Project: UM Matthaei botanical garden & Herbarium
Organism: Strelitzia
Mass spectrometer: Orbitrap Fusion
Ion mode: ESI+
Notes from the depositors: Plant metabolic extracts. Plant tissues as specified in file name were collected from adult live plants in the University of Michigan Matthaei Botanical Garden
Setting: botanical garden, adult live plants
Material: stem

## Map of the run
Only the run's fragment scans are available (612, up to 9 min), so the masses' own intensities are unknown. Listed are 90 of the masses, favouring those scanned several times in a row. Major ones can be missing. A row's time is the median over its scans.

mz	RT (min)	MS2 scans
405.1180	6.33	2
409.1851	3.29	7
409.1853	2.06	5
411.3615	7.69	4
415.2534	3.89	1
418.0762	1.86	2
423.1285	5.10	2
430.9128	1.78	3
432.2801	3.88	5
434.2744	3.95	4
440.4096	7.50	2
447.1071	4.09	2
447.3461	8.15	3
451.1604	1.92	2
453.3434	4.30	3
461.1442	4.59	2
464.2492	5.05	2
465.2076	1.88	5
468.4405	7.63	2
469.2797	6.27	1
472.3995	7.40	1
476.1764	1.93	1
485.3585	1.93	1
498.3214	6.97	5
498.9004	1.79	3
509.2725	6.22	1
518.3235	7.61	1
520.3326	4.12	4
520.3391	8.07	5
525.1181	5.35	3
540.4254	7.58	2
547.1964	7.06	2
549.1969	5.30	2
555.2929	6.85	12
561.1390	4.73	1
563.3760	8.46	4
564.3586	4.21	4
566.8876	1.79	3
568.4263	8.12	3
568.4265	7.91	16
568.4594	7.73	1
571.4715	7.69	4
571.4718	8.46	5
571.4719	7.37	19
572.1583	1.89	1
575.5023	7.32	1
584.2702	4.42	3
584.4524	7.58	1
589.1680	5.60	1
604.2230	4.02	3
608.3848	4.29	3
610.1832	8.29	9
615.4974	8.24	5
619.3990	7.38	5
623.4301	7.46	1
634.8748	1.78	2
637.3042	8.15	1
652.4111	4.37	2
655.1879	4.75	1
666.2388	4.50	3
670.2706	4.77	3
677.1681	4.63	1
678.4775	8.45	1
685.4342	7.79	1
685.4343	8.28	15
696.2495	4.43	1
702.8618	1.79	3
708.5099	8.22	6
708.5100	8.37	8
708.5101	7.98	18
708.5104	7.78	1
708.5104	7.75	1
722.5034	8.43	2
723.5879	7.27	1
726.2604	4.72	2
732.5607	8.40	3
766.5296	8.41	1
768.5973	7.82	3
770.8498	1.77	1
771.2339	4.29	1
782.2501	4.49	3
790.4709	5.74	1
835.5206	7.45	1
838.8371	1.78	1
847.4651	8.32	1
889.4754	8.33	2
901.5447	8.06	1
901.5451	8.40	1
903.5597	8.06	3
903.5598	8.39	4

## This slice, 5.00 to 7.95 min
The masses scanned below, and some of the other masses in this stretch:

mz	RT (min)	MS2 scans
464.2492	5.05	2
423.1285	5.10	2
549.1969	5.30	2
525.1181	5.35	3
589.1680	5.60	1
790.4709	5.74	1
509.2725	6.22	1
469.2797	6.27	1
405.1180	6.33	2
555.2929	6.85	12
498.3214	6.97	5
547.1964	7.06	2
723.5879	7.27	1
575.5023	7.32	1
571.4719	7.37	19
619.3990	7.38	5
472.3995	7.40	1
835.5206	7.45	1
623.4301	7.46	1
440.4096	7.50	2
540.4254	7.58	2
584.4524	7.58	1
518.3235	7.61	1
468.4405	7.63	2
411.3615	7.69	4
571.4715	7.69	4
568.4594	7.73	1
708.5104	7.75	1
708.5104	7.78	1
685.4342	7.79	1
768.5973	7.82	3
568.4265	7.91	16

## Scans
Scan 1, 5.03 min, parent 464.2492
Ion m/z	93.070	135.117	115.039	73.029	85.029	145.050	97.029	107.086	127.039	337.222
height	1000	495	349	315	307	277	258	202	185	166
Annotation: Ion C21H38NO10+, likely [M+NH4]+ of C21H34O10; structure open. Likely class: Prenol lipids.
Assigned peaks: 73.029 C3H5O2+; 85.029 C4H5O2+; 93.070 C7H9+; 97.029 C5H5O2+; 107.086 C8H11+; 115.039 C5H7O3+; 127.039 C6H7O3+; 135.117 C10H15+; 145.050 C6H9O4+; 337.222 C16H33O7+
Ranked candidates for C21H34O10 [M+NH4]+: CC1(C)C2CC=C(COC3OC(COC4OCC(O)(CO)C4O)C(O)C(O)C3O)C1C2 7%; CC1(C)C2CC=C(COC3OC(COC4OC(CO)C(O)C4O)C(O)C(O)C3O)C1C2 6%; CC1(C)C2C=C(COC3OC(COC4OCC(O)(CO)C4O)C(O)C(O)C3O)CC1C2 6%; CC1(C)C2CC=C(COC3OC(COC4OCC(O)C(O)C4O)C(O)C(O)C3O)C1C2 5%; something else 76%

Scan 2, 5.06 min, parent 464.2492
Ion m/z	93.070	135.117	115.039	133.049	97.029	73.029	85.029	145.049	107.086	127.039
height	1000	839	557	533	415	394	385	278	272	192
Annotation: Level 2: C21H34O10 | [M+NH4]+ | CC1(C)C2CC=C(COC3OC(COC4OCC(O)(CO)C4O)C(O)C(O)C3O)C1C2 The isomer [(1S,5R)-6,6-Dimethylbicyclo[3.1.1]hept-2-en-2-yl]methyl 6-O-alpha-L-arabinopyranosyl-beta-D-glucopyranoside (CC1(C)C2CC=C(COC3OC(COC4OCC(O)C(O)C4O)C(O)C(O)C3O)C1C2) fits about as well. (Prenol lipids).
Assigned peaks: 73.029 C3H5O2+; 85.029 C4H5O2+; 93.070 C7H9+; 97.029 C5H5O2+; 107.086 C8H11+; 115.039 C5H7O3+; 127.039 C6H7O3+; 133.049 C5H9O4+; 135.117 C10H15+; 145.049 C6H9O4+

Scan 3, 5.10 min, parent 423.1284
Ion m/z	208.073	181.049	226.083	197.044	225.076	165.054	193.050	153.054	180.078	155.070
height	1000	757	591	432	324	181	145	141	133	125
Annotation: Tentatively COc1cc(C(=O)C(CO)Oc2c(OC)cc(C(=O)O)cc2OC)cc(OC)c1O or a related isomer (C20H22O10, [M+H]+).
Assigned peaks: 153.054 C8H9O3+; 155.070 C8H11O3+; 165.054 C9H9O3+; 180.078 C10H12O3+•; 181.049 C9H9O4+; 193.050 C10H9O4+; 197.044 C9H9O5+; 208.073 C11H12O4+•; 225.076 C11H13O5+; 226.083 C11H14O5+•
Ranked candidates for C20H22O10 [M+H]+: COc1cc(C(=O)C(CO)Oc2c(OC)cc(C(=O)O)cc2OC)cc(OC)c1O 46%; something else 54%

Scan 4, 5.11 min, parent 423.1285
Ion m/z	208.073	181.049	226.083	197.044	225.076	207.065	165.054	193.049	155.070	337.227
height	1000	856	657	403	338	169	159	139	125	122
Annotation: Tentatively COc1cc(C(=O)C(CO)Oc2c(OC)cc(C(=O)O)cc2OC)cc(OC)c1O or a related isomer (C20H22O10, [M+H]+).
Assigned peaks: 155.070 C8H11O3+; 165.054 C9H9O3+; 181.049 C9H9O4+; 193.049 C10H9O4+; 197.044 C9H9O5+; 207.065 C11H11O4+; 208.073 C11H12O4+•; 225.076 C11H13O5+; 226.083 C11H14O5+•
Ranked candidates for C20H22O10 [M+H]+: COc1cc(C(=O)C(CO)Oc2c(OC)cc(C(=O)O)cc2OC)cc(OC)c1O 46%; something else 54%

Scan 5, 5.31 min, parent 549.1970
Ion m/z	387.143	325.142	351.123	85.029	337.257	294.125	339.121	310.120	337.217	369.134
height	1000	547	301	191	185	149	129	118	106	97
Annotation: Ion formula C27H33O12+; adduct and structure open.
Assigned peaks: 85.029 C4H5O2+; 294.125 C19H18O3+•; 310.120 C19H18O4+•; 325.142 C20H21O4+; 337.217 C23H29O2+; 351.123 C21H19O5+; 369.134 C21H21O6+; 387.143 C21H23O7+

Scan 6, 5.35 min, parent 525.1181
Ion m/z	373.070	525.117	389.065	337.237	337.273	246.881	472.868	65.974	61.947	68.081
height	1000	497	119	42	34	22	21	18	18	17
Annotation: Candidate ion formulas, none certain: C30H21O9+, score 0.43. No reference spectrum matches.

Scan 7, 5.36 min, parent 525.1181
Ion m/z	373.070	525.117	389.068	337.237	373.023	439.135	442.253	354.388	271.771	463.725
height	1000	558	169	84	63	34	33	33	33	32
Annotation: Candidate ion formulas, none certain: C22H25N2O11S+, score 0.25. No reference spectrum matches.

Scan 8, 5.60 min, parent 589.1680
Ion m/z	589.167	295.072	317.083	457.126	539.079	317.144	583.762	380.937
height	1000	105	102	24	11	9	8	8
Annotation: Ion formula probably C27H34KO12+. Another ion of the same compound would help confirm this.
Assigned peaks: 295.072 C16H16KO3+; 317.144 C11H25O10+; 457.126 C22H26KO8+; 589.167 C27H34KO12+ precursor

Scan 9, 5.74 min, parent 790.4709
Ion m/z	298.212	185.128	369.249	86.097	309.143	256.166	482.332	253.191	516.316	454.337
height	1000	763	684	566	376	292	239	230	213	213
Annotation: Small ions: 86.097 C5H12N+. Often a marker: 86.097 (leucine or isoleucine immonium); isomers are possible. No confident formula. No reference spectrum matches.

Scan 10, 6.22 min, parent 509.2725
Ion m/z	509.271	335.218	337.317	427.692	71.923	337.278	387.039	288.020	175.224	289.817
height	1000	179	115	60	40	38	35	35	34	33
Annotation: Ion formula probably C25H42NaO9+. This scan alone may not settle the call.

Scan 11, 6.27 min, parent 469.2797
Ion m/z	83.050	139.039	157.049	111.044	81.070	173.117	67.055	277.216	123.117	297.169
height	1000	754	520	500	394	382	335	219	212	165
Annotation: Ion formula probably C25H41O8+.
Assigned peaks: 67.055 C5H7+; 81.070 C6H9+; 83.050 C5H7O+; 111.044 C6H7O2+; 123.117 C9H15+; 139.039 C7H7O3+; 157.049 C7H9O4+; 173.117 C9H17O3+; 277.216 C18H29O2+; 297.169 C16H25O5+

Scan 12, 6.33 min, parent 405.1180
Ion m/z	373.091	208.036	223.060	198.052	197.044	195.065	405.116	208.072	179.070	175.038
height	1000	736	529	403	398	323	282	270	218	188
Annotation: Ion C20H21O9+, likely [M+H]+ of C20H20O9; structure open.
Assigned peaks: 175.038 C10H7O3+; 179.070 C10H11O3+; 195.065 C10H11O4+; 197.044 C9H9O5+; 198.052 C9H10O5+•; 208.036 C10H8O5+•; 208.072 C11H12O4+•; 223.060 C11H11O5+; 373.091 C19H17O8+; 405.116 C20H21O9+ precursor

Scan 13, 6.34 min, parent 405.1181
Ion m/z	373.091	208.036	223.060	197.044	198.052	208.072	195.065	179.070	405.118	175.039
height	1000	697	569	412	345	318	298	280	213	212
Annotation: Ion C20H21O9+, likely [M+H]+ of C20H20O9; structure open.
Assigned peaks: 175.039 C10H7O3+; 179.070 C10H11O3+; 195.065 C10H11O4+; 197.044 C9H9O5+; 198.052 C9H10O5+•; 208.036 C10H8O5+•; 208.072 C11H12O4+•; 223.060 C11H11O5+; 373.091 C19H17O8+; 405.118 C20H21O9+ precursor

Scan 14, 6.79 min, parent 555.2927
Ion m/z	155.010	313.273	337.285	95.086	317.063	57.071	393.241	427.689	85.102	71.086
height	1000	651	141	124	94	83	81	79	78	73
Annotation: Probably LPI 16:0, C25H49O12P, as [M+H-H2O]+.
Assigned peaks: 57.071 C4H9+; 71.086 C5H11+; 85.102 C6H13+; 95.086 C7H11+; 155.010 C3H8O5P+; 313.273 C19H37O3+; 317.063 C9H18O10P+; 337.285 C18H42O3P+; 393.241 C19H38O6P+

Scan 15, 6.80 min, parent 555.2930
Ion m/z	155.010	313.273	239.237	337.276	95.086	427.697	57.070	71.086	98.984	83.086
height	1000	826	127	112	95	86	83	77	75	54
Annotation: Probably LPI 16:0, C25H49O12P, as [M+H-H2O]+.
Assigned peaks: 57.070 C4H9+; 71.086 C5H11+; 83.086 C6H11+; 95.086 C7H11+; 98.984 H4O4P+; 155.010 C3H8O5P+; 239.237 C16H31O+; 313.273 C19H37O3+

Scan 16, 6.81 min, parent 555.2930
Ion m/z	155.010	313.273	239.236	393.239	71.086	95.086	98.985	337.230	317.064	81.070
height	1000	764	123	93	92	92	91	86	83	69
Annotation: Probably LPI 16:0, C25H49O12P, as [M+H-H2O]+.
Assigned peaks: 71.086 C5H11+; 81.070 C6H9+; 95.086 C7H11+; 98.985 H4O4P+; 155.010 C3H8O5P+; 239.236 C16H31O+; 313.273 C19H37O3+; 317.064 C9H18O10P+; 393.239 C19H38O6P+

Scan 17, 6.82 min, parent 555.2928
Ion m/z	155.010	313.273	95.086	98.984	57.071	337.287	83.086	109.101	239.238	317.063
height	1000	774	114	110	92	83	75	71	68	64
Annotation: Probably LPI 16:0, C25H49O12P, as [M+H-H2O]+.
Assigned peaks: 57.071 C4H9+; 83.086 C6H11+; 95.086 C7H11+; 98.984 H4O4P+; 109.101 C8H13+; 155.010 C3H8O5P+; 239.238 C16H31O+; 313.273 C19H37O3+; 317.063 C9H18O10P+; 337.287 C18H42O3P+

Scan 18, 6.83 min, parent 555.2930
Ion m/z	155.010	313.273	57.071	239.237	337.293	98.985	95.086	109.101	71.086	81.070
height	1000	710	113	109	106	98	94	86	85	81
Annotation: Probably LPI 16:0, C25H49O12P, as [M+H-H2O]+.
Assigned peaks: 57.071 C4H9+; 71.086 C5H11+; 81.070 C6H9+; 95.086 C7H11+; 98.985 H4O4P+; 109.101 C8H13+; 155.010 C3H8O5P+; 239.237 C16H31O+; 313.273 C19H37O3+

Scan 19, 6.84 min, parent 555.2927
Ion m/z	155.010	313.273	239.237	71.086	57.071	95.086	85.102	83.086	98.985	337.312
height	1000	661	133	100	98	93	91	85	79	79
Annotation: Probably LPI 16:0, C25H49O12P, as [M+H-H2O]+.
Assigned peaks: 57.071 C4H9+; 71.086 C5H11+; 83.086 C6H11+; 85.102 C6H13+; 95.086 C7H11+; 98.985 H4O4P+; 155.010 C3H8O5P+; 239.237 C16H31O+; 313.273 C19H37O3+; 337.312 C22H41O2+

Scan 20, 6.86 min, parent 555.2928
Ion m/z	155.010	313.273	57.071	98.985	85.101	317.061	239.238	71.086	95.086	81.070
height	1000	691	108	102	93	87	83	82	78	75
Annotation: Probably LPI 16:0, C25H49O12P, as [M+H-H2O]+.
Assigned peaks: 57.071 C4H9+; 71.086 C5H11+; 81.070 C6H9+; 85.101 C6H13+; 95.086 C7H11+; 98.985 H4O4P+; 155.010 C3H8O5P+; 239.238 C16H31O+; 313.273 C19H37O3+

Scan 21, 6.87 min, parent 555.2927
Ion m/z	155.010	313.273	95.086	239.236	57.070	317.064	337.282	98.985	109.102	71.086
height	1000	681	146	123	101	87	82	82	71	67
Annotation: Probably LPI 16:0, C25H49O12P, as [M+H-H2O]+.
Assigned peaks: 57.070 C4H9+; 71.086 C5H11+; 95.086 C7H11+; 98.985 H4O4P+; 109.102 C8H13+; 155.010 C3H8O5P+; 239.236 C16H31O+; 313.273 C19H37O3+; 317.064 C9H18O10P+

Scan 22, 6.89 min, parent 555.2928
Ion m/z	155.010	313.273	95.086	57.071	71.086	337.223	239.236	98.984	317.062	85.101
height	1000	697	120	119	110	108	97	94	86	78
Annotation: Probably LPI 16:0, C25H49O12P, as [M+H-H2O]+.
Assigned peaks: 57.071 C4H9+; 71.086 C5H11+; 85.101 C6H13+; 95.086 C7H11+; 98.984 H4O4P+; 155.010 C3H8O5P+; 239.236 C16H31O+; 313.273 C19H37O3+; 317.062 C9H18O10P+; 337.223 C16H33O7+

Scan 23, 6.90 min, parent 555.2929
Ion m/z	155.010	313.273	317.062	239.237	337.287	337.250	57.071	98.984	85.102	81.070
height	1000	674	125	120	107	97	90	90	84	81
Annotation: Probably LPI 16:0, C25H49O12P, as [M+H-H2O]+.
Assigned peaks: 57.071 C4H9+; 81.070 C6H9+; 85.102 C6H13+; 98.984 H4O4P+; 155.010 C3H8O5P+; 239.237 C16H31O+; 313.273 C19H37O3+; 317.062 C9H18O10P+; 337.250 C17H38O4P+; 337.287 C18H42O3P+

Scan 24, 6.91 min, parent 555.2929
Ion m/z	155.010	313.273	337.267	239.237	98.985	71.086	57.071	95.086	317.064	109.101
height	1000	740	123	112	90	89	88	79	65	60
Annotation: Probably LPI 16:0, C25H49O12P, as [M+H-H2O]+.
Assigned peaks: 57.071 C4H9+; 71.086 C5H11+; 95.086 C7H11+; 98.985 H4O4P+; 109.101 C8H13+; 155.010 C3H8O5P+; 239.237 C16H31O+; 313.273 C19H37O3+; 317.064 C9H18O10P+

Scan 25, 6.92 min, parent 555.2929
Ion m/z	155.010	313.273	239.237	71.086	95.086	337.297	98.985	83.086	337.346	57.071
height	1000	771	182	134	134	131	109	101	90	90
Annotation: A weak lead: LPI 16:0, C25H49O12P, [M+H-H2O]+.
Assigned peaks: 57.071 C4H9+; 71.086 C5H11+; 83.086 C6H11+; 95.086 C7H11+; 98.985 H4O4P+; 155.010 C3H8O5P+; 239.237 C16H31O+; 313.273 C19H37O3+; 337.346 C23H45O+

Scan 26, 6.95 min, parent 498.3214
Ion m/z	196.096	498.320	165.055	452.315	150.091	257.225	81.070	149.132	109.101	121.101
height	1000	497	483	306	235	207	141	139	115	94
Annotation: Ion formula C30H44NO5+; adduct and structure open.
Assigned peaks: 81.070 C6H9+; 109.101 C8H13+; 121.101 C9H13+; 149.132 C11H17+; 150.091 C9H12NO+; 165.055 C9H9O3+; 196.096 C10H14NO3+; 257.225 C19H29+; 452.315 C29H42NO3+; 498.320 C30H44NO5+ precursor

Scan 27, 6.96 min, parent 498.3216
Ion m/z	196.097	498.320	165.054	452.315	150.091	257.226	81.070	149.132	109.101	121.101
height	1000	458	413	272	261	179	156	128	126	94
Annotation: Ion formula C30H44NO5+; adduct and structure open.
Assigned peaks: 81.070 C6H9+; 109.101 C8H13+; 121.101 C9H13+; 149.132 C11H17+; 150.091 C9H12NO+; 165.054 C9H9O3+; 196.097 C10H14NO3+; 257.226 C19H29+; 452.315 C29H42NO3+; 498.320 C30H44NO5+ precursor

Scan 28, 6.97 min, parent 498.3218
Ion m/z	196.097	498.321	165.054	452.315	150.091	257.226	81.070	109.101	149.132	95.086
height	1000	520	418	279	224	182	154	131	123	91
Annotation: Ion C30H44NO5+, likely [M+H]+ of C30H43NO5; structure open.
Assigned peaks: 81.070 C6H9+; 95.086 C7H11+; 109.101 C8H13+; 149.132 C11H17+; 150.091 C9H12NO+; 165.054 C9H9O3+; 196.097 C10H14NO3+; 257.226 C19H29+; 452.315 C29H42NO3+; 498.321 C30H44NO5+ precursor

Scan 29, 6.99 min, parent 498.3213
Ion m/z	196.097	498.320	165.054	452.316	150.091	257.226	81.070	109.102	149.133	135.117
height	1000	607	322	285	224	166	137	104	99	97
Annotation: Ion formula C30H44NO5+; adduct and structure open.
Assigned peaks: 81.070 C6H9+; 109.102 C8H13+; 135.117 C10H15+; 149.133 C11H17+; 150.091 C9H12NO+; 165.054 C9H9O3+; 196.097 C10H14NO3+; 257.226 C19H29+; 452.316 C29H42NO3+; 498.320 C30H44NO5+ precursor

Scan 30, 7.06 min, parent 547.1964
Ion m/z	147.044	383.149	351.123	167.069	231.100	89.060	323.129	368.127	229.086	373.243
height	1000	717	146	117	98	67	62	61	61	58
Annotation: Ion C31H31O9+, likely [M+H]+ of C31H30O9; structure open.
Assigned peaks: 147.044 C9H7O2+; 229.086 C14H13O3+; 323.129 C20H19O4+; 351.123 C21H19O5+; 383.149 C22H23O6+

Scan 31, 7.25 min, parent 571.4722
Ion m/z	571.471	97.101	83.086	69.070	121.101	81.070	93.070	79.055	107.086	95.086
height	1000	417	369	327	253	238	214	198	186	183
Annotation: Ion formula C37H63O4+; adduct and structure open. Likely class: Glycerolipids.
Assigned peaks: 69.070 C5H9+; 79.055 C6H7+; 81.070 C6H9+; 83.086 C6H11+; 93.070 C7H9+; 95.086 C7H11+; 97.101 C7H13+; 107.086 C8H11+; 121.101 C9H13+; 571.471 C37H63O4+ precursor

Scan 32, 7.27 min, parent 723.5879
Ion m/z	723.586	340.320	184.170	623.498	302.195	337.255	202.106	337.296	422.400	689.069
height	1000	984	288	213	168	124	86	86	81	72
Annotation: Ion formula probably C42H79N2O7+.
Assigned peaks: 184.170 C11H22NO+; 340.320 C21H42NO2+; 422.400 C27H52NO2+; 623.498 C36H67N2O6+; 723.586 C42H79N2O7+ precursor

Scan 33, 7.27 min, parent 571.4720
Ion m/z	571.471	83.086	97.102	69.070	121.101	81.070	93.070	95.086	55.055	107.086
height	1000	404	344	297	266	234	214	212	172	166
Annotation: Ion formula C37H63O4+; adduct and structure open. Likely class: Glycerolipids.
Assigned peaks: 55.055 C4H7+; 69.070 C5H9+; 81.070 C6H9+; 83.086 C6H11+; 93.070 C7H9+; 95.086 C7H11+; 97.102 C7H13+; 107.086 C8H11+; 121.101 C9H13+; 571.471 C37H63O4+ precursor

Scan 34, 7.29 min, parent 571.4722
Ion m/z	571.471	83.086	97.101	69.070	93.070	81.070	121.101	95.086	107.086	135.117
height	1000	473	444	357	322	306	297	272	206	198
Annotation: Ion formula C37H63O4+; adduct and structure open. Likely class: Glycerolipids.
Assigned peaks: 69.070 C5H9+; 81.070 C6H9+; 83.086 C6H11+; 93.070 C7H9+; 95.086 C7H11+; 97.101 C7H13+; 107.086 C8H11+; 121.101 C9H13+; 135.117 C10H15+; 571.471 C37H63O4+ precursor

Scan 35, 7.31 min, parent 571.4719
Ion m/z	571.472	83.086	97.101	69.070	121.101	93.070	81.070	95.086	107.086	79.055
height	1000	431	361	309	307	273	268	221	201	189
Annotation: Ion formula C37H63O4+; adduct and structure open. Likely class: Glycerolipids.
Assigned peaks: 69.070 C5H9+; 79.055 C6H7+; 81.070 C6H9+; 83.086 C6H11+; 93.070 C7H9+; 95.086 C7H11+; 97.101 C7H13+; 107.086 C8H11+; 121.101 C9H13+; 571.472 C37H63O4+ precursor

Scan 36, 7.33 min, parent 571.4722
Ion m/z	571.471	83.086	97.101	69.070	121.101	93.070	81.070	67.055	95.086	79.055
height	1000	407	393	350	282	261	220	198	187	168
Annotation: Ion formula C37H63O4+; adduct and structure open.
Assigned peaks: 67.055 C5H7+; 69.070 C5H9+; 79.055 C6H7+; 81.070 C6H9+; 83.086 C6H11+; 93.070 C7H9+; 95.086 C7H11+; 97.101 C7H13+; 121.101 C9H13+; 571.471 C37H63O4+ precursor

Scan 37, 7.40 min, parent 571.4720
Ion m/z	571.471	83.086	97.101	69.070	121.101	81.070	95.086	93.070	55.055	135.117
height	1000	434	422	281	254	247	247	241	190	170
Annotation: Ion formula C37H63O4+; adduct and structure open. Likely class: Glycerolipids.
Assigned peaks: 55.055 C4H7+; 69.070 C5H9+; 81.070 C6H9+; 83.086 C6H11+; 93.070 C7H9+; 95.086 C7H11+; 97.101 C7H13+; 121.101 C9H13+; 135.117 C10H15+; 571.471 C37H63O4+ precursor

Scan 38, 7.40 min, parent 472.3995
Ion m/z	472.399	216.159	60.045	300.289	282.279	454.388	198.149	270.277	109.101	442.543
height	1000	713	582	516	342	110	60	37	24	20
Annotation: A weak lead: Cer 27:1;O4, C27H53NO5, [M+H]+.
Assigned peaks: 60.045 C2H6NO+; 198.149 C11H20NO2+; 216.159 C11H22NO3+; 282.279 C18H36NO+; 300.289 C18H38NO2+; 454.388 C27H52NO4+; 472.399 C27H54NO5+ precursor

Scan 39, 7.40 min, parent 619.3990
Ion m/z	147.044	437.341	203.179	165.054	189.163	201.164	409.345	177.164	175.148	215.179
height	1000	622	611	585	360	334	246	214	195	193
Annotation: Tentatively 3-O-cis-Coumaroylmaslinic acid, CC1(C)CCC2(C(=O)O)CCC3(C)C(=CCC4C5(C)CC(O)C(OC(=O)C=Cc6ccc(O)cc6)C(C)(C)C5CCC43C)C2C1 or a related isomer (C39H54O6, [M+H]+). Likely class: Prenol lipids.
Assigned peaks: 147.044 C9H7O2+; 165.054 C9H9O3+; 175.148 C13H19+; 177.164 C13H21+; 189.163 C14H21+; 201.164 C15H21+; 203.179 C15H23+; 215.179 C16H23+; 409.345 C29H45O+; 437.341 C30H45O2+
Ranked candidates for C39H54O6 [M+H]+: 3-O-cis-Coumaroylmaslinic acid, CC1(C)CCC2(C(=O)O)CCC3(C)C(=CCC4C5(C)CC(O)C(OC(=O)C=Cc6ccc(O)cc6)C(C)(C)C5CCC43C)C2C1 17%; CC1CCC2(C(=O)O)CCC3(C)C(=CCC4C5(C)CC(O)C(OC(=O)C=Cc6ccc(O)cc6)C(C)(C)C5CCC43C)C2C1C 9%; something else 74%

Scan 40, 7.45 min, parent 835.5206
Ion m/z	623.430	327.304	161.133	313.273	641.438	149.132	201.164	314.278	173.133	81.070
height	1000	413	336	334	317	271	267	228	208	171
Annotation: Ion formula probably C46H75O13+.
Assigned peaks: 81.070 C6H9+; 149.132 C11H17+; 161.133 C12H17+; 173.133 C13H17+; 201.164 C15H21+; 313.273 C19H37O3+; 327.304 C24H39+; 623.430 C39H59O6+

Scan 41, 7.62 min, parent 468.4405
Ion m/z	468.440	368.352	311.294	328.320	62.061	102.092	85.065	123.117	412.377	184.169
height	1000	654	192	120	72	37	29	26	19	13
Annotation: [M+H]+ of C29H57NO3; probably CCCCCCCCCCCCCCCCCC(=O)OCCN1C(C)(C)CC(O)CC1(C)C or a near isomer. Likely class: Fatty Acyls.
Assigned peaks: 62.061 C2H8NO+; 85.065 C5H9O+; 102.092 C5H12NO+; 311.294 C20H39O2+; 328.320 C20H42NO2+; 368.352 C23H46NO2+; 468.440 C29H58NO3+ precursor

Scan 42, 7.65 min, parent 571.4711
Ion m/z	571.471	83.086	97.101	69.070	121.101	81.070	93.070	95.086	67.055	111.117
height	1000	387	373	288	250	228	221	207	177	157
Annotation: Ion formula probably C37H63O4+.
Assigned peaks: 67.055 C5H7+; 69.070 C5H9+; 81.070 C6H9+; 83.086 C6H11+; 93.070 C7H9+; 95.086 C7H11+; 97.101 C7H13+; 111.117 C8H15+; 121.101 C9H13+; 571.471 C37H63O4+ precursor

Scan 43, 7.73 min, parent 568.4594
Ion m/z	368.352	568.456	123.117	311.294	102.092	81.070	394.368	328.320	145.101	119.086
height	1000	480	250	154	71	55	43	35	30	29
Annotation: Ion C33H62NO6+, likely [M+H]+ of C33H61NO6; structure open. This scan alone may not settle the call.
Assigned peaks: 81.070 C6H9+; 102.092 C5H12NO+; 123.117 C9H15+; 311.294 C20H39O2+; 368.352 C23H46NO2+; 394.368 C25H48NO2+; 568.456 C33H62NO6+ precursor
Ranked candidates for C33H61NO6 [M+H]+: CCCCCCCCCCCCCCCCCC(=O)OCCN1C(C)(C)CC(OC(=O)CCC(=O)O)CC1(C)C (in silico) 18%; something else 82%

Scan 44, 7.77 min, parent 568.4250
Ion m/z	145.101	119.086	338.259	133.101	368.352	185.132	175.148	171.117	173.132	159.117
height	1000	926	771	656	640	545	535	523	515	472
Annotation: Small ions: 173.132 C13H17+, 171.117 C13H15+, 159.117 C12H15+, 145.101 C11H13+, 133.101 C10H13+, 119.086 C9H11+. No confident formula. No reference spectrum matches.

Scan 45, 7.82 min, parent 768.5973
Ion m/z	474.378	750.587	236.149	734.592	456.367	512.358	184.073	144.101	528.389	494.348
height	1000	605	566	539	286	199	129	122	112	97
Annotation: Precursor loses H2O to 750.587. No confident formula. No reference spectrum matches.

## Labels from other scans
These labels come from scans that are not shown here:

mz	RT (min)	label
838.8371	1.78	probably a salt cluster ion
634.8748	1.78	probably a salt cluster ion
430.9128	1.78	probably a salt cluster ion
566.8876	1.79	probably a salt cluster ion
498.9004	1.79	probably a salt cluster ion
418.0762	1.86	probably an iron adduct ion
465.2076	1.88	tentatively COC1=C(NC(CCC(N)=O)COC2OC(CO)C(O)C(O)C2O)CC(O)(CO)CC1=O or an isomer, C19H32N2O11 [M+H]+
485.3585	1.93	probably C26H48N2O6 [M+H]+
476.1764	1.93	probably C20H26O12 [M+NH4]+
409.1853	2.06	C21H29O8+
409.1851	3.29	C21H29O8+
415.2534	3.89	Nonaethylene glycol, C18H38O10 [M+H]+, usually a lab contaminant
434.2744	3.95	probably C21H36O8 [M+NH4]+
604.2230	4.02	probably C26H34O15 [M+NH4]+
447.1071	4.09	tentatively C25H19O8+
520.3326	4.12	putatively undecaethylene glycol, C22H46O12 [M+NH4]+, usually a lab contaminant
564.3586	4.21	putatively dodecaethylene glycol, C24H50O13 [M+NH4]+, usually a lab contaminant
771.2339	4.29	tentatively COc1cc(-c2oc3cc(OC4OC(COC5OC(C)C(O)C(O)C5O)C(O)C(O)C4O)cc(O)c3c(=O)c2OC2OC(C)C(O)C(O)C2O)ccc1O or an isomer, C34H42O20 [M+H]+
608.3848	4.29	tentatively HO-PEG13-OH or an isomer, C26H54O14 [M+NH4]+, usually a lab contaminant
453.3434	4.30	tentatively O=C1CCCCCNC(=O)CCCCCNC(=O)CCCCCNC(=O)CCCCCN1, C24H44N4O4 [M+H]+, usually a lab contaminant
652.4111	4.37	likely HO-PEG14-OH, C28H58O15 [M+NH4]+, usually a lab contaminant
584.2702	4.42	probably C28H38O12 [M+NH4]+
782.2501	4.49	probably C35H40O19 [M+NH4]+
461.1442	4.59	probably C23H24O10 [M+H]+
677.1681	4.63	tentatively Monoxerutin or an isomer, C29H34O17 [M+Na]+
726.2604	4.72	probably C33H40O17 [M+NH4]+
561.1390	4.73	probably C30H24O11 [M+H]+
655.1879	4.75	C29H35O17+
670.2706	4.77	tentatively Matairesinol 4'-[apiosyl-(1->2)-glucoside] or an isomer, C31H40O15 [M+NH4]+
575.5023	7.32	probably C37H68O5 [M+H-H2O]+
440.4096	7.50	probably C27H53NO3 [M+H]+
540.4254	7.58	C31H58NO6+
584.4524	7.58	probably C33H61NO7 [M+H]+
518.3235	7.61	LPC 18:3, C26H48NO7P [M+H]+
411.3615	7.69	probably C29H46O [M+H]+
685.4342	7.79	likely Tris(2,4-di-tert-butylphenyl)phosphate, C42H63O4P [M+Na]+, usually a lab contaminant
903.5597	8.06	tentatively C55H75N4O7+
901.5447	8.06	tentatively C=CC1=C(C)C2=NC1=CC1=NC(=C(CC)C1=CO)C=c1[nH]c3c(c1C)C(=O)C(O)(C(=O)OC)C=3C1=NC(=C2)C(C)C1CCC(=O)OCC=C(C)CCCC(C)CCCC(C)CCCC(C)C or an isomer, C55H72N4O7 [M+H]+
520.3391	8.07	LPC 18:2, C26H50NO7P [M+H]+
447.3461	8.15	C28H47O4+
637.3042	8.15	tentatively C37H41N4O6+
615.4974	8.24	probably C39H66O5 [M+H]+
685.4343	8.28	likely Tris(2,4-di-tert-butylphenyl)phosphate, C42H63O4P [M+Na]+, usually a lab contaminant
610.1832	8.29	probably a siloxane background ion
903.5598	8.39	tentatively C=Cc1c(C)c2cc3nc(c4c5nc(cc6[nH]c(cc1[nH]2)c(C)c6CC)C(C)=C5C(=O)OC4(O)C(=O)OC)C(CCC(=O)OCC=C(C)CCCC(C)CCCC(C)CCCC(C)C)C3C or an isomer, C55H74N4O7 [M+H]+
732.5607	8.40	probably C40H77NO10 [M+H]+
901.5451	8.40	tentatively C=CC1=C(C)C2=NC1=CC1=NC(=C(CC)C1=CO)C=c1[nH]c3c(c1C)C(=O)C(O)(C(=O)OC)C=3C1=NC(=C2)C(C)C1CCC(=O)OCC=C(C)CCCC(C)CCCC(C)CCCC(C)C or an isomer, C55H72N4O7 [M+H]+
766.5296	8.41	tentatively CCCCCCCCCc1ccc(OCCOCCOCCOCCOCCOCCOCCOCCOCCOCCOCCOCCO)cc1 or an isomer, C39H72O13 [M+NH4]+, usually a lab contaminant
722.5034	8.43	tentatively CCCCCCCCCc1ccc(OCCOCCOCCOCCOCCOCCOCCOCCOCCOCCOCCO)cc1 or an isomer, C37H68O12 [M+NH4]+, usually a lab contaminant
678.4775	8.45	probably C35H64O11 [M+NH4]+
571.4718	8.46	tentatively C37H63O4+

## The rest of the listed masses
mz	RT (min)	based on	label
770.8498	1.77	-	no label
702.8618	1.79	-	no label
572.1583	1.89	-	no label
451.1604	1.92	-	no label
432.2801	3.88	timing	probably [M+NH4]+ of the molecule that gives 415.2534 (Nonaethylene glycol), usually a lab contaminant
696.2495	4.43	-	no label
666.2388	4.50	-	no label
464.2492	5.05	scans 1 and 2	putatively CC1(C)C2CC=C(COC3OC(COC4OCC(O)(CO)C4O)C(O)C(O)C3O)C1C2 or an isomer, C21H34O10 [M+NH4]+
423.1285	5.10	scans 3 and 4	tentatively COc1cc(C(=O)C(CO)Oc2c(OC)cc(C(=O)O)cc2OC)cc(OC)c1O or an isomer, C20H22O10 [M+H]+
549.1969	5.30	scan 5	C27H33O12+
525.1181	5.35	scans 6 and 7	no label
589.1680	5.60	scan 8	tentatively C27H34KO12+
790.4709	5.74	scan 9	no label
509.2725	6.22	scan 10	tentatively C25H42NaO9+
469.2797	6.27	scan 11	tentatively C25H41O8+
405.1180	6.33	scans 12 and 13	probably C20H20O9 [M+H]+
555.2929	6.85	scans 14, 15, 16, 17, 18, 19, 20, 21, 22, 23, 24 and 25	likely LPI 16:0, C25H49O12P [M+H-H2O]+
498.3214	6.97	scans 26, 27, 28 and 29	probably C30H43NO5 [M+H]+
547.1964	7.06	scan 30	probably C31H30O9 [M+H]+
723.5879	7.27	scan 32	tentatively C42H79N2O7+
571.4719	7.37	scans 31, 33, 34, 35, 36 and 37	C37H63O4+
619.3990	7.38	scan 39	tentatively 3-O-cis-Coumaroylmaslinic acid or an isomer, C39H54O6 [M+H]+
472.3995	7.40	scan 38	tentatively Cer 27:1;O4, C27H53NO5 [M+H]+
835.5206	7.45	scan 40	tentatively C46H75O13+
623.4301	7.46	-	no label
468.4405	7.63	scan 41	likely CCCCCCCCCCCCCCCCCC(=O)OCCN1C(C)(C)CC(O)CC1(C)C or an isomer, C29H57NO3 [M+H]+, usually a lab contaminant
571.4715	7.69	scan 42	tentatively C37H63O4+
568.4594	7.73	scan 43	probably C33H61NO6 [M+H]+
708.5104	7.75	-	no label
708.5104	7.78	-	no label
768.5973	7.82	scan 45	no label
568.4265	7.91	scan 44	no label
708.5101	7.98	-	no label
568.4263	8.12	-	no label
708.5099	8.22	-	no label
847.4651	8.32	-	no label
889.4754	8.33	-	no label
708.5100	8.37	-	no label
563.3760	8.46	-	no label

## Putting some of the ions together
- At 3.89 min, 2 masses probably come from one molecule, Nonaethylene glycol (C18H38O10), usually a lab contaminant: 415.2534 [M+H]+ and 432.2801 [M+NH4]+.